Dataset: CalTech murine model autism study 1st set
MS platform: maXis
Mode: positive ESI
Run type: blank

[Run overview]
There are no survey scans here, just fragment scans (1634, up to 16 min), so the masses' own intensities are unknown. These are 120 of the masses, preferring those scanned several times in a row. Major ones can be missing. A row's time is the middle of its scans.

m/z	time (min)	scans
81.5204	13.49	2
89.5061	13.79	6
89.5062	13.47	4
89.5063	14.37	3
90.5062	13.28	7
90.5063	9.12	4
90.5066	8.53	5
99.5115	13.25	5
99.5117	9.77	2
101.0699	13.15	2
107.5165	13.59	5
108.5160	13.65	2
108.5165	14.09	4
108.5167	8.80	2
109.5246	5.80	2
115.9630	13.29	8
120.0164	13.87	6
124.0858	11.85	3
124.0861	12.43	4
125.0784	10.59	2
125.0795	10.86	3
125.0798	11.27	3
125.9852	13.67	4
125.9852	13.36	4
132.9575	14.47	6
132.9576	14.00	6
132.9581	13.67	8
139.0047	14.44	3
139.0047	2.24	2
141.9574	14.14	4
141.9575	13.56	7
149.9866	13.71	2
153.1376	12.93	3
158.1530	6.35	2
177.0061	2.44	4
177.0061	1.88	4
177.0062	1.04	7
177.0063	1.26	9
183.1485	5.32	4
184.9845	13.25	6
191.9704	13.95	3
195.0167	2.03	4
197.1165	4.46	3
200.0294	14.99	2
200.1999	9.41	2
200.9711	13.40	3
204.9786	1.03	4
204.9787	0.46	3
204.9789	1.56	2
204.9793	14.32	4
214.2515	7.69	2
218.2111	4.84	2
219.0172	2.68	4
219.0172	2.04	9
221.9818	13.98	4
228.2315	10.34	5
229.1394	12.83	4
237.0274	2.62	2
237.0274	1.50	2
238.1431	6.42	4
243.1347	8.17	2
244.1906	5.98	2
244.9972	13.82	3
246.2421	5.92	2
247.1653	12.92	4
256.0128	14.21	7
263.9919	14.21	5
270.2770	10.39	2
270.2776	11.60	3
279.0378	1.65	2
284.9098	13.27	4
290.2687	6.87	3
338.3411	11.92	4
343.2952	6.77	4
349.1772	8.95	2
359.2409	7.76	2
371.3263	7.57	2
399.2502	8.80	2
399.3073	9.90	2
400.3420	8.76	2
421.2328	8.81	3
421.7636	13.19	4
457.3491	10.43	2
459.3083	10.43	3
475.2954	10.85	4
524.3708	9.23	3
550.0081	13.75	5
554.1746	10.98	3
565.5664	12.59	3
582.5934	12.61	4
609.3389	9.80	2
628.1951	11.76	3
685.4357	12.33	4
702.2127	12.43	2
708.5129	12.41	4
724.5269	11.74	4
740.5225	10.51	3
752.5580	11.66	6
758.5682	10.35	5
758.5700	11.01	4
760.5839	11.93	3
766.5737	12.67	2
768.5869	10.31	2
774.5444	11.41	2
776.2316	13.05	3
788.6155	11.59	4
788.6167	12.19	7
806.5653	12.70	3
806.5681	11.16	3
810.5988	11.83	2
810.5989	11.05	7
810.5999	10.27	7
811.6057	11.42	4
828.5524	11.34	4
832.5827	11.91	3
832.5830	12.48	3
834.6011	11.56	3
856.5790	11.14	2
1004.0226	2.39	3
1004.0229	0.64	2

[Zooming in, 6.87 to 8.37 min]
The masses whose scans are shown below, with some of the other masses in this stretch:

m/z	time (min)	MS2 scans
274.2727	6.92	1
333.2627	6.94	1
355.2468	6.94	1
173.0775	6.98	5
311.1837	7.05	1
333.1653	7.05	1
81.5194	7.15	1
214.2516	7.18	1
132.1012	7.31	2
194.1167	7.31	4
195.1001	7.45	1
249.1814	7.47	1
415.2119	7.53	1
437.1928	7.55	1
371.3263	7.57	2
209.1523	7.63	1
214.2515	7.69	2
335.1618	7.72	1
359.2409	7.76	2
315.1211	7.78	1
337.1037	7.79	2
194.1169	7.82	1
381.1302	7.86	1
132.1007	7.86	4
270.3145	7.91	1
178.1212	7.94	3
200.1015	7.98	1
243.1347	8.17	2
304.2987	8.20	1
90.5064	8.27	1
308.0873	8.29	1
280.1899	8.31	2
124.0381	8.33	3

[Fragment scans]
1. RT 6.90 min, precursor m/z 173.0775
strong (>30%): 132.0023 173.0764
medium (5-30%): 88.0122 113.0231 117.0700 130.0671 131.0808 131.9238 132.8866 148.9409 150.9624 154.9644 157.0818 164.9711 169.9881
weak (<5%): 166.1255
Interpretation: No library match. No confident formula.

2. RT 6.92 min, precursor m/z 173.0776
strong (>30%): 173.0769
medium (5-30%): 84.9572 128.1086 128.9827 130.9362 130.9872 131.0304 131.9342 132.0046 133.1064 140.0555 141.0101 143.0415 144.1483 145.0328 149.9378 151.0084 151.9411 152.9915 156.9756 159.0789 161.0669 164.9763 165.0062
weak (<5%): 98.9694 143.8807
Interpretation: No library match. No confident formula. Neutral losses: C3H6 to 131.0304.

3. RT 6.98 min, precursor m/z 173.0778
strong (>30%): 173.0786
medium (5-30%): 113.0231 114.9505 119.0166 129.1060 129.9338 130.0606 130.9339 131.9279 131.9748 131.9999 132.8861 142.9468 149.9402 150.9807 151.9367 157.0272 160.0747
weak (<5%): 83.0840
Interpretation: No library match. No confident formula.

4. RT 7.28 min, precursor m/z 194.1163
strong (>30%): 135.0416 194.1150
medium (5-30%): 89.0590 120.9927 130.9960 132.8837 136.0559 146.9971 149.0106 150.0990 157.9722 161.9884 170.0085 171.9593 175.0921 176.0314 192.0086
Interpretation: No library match. No confident formula. Neutral losses: C3H9N to 135.0416.

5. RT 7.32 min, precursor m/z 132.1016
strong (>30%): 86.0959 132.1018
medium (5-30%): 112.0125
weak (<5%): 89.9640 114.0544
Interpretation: Likely formula C6H13NO2 ([M+H]+, ion C6H14NO2+). (p = 0.97).
Peaks: 86.0959 C5H12N+ (CH2O2 lost); 132.1018 precursor
Candidates for C6H13NO2 [M+H]+, with the chance of each: Isoleucine, CCC(C)C(N)C(=O)O (0.26); Leucine, CC(C)CC(N)C(=O)O (0.04); not listed (0.70)

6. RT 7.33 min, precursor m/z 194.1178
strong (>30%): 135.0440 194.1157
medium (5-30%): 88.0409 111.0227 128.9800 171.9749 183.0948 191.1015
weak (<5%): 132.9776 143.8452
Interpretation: Best ion formula, uncertain: C11H16NO2+. (p = 0.78).
Peaks: 135.0440 C8H7O2+ (C3H9N lost); 194.1157 precursor

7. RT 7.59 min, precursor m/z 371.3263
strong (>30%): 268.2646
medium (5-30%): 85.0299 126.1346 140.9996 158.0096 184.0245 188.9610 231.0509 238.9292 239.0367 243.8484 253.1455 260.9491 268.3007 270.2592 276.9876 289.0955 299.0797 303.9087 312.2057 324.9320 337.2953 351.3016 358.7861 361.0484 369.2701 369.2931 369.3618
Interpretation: Best ion formula, uncertain: C21H43N2O3+.

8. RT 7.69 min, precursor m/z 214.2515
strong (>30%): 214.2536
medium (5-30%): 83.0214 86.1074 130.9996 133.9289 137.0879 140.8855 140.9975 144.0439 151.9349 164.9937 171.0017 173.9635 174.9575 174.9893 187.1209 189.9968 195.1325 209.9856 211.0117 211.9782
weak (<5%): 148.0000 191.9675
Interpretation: Best ion formula, uncertain: C14H32N+. A better scan would help confirm this.

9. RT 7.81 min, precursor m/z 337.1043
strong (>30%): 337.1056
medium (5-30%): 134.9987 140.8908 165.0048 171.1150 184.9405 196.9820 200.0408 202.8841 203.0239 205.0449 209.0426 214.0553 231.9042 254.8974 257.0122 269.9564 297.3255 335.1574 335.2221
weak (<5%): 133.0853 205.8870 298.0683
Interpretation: Best ion formula, uncertain: C18H18NaO5+. This ion alone may not settle the call.

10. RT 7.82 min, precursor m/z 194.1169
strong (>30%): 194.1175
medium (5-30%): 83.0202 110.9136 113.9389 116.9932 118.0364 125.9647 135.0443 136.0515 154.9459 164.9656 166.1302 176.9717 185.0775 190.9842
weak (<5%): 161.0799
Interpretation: Best ion formula, uncertain: C11H16NO2+.

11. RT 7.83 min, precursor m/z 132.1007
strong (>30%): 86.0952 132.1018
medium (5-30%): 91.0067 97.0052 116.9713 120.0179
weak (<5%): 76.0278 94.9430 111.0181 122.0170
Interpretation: Likely formula C6H13NO2 ([M+H]+, ion C6H14NO2+). (p = 0.87). Class: Carboxylic acids and derivatives. A better scan would help confirm this.
Peaks: 86.0952 C5H12N+ (CH2O2 lost); 132.1018 precursor
Candidates for C6H13NO2 [M+H]+, with the chance of each: Leucine, CC(C)CC(N)C(=O)O (0.43); Isoleucine, CCC(C)C(N)C(=O)O (0.06); not listed (0.51)

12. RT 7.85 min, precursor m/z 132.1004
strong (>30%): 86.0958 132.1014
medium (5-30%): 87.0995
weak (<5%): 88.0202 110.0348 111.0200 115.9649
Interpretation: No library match. No confident formula. Neutral losses: CH2O2 to 86.0958.

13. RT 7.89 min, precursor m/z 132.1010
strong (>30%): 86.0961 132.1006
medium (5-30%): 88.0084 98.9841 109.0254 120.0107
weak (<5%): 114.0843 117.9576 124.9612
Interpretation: Tentatively Leucine, CC(C)CC(N)C(=O)O or a related isomer (C6H13NO2, [M+H]+). (p = 0.55). Class: Carboxylic acids and derivatives. A better scan would help confirm this.
Peaks: 86.0961 C5H12N+ (CH2O2 lost); 132.1006 precursor

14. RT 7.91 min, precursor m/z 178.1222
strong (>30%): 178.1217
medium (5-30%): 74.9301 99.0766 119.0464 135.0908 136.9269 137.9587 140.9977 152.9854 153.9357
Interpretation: Best ion formula, uncertain: C11H16NO+.

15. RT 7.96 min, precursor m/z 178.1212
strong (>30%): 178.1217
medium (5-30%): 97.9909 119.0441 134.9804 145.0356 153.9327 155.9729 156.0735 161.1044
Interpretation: Best ion formula, uncertain: C11H16NO+. A better scan would help confirm this.

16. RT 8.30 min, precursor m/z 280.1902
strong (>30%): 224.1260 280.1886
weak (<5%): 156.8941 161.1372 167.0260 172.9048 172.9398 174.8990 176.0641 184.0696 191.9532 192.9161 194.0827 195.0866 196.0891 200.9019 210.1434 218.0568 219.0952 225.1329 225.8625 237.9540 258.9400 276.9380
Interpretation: Likely formula C16H25NO3 ([M+H]+, ion C16H26NO3+). (p = 0.74).
Peaks: 224.1260 C12H18NO3+ (C4H8 lost); 280.1886 precursor

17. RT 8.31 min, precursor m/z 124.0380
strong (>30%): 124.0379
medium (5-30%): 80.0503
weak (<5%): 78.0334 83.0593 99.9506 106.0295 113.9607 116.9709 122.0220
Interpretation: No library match. No confident formula. Neutral losses: CH2O2 to 78.0334.

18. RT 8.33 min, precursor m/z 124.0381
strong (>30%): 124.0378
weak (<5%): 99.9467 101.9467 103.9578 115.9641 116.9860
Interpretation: Best ion formula, uncertain: C6H6NO2+. A better scan would help confirm this.

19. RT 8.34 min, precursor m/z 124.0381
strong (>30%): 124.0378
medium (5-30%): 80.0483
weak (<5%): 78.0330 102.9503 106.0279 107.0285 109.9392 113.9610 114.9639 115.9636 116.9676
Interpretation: Likely formula C6H5NO2 ([M+H]+, ion C6H6NO2+).

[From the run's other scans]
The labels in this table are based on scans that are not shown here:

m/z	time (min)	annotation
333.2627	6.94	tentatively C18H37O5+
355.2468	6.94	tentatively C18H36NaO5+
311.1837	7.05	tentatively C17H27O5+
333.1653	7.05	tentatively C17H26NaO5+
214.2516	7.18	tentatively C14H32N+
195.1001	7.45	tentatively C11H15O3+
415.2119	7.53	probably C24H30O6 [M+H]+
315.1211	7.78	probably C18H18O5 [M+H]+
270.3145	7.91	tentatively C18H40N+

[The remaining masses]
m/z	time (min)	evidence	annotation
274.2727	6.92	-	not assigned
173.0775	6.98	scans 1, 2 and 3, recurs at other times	not assigned (perhaps background, or a peak's tail)
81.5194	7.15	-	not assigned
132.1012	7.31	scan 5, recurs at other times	probably C6H13NO2 [M+H]+ (perhaps background, or a peak's tail)
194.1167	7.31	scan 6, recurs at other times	tentatively C11H16NO2+ (perhaps background, or a peak's tail)
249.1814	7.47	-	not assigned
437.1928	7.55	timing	probably [M+Na]+ of the molecule that gives 415.2119 (C24H30O6)
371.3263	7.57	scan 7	tentatively C21H43N2O3+
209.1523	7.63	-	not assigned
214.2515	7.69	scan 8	tentatively C14H32N+
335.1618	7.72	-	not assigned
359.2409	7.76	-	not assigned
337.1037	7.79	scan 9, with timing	probably [M+Na]+ of the molecule that gives 315.1211 (C18H18O5)
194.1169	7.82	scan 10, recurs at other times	tentatively C11H16NO2+ (perhaps background, or a peak's tail)
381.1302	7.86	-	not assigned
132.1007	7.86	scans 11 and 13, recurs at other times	tentatively Leucine or an isomer, C6H13NO2 [M+H]+ (perhaps background, or a peak's tail)
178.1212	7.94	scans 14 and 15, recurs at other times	tentatively C11H16NO+ (perhaps background, or a peak's tail)
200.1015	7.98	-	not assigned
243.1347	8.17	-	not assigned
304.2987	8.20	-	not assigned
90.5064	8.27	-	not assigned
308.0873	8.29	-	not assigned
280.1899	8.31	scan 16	probably C16H25NO3 [M+H]+
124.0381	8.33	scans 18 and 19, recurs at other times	probably C6H5NO2 [M+H]+ (perhaps background, or a peak's tail)

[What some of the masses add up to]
- At 7.53 min, 2 masses probably come from one molecule, C24H30O6: 415.2119 [M+H]+ and 437.1928 [M+Na]+.
- At 7.78 min, 2 masses probably come from one molecule, C18H18O5: 315.1211 [M+H]+ and 337.1037 [M+Na]+.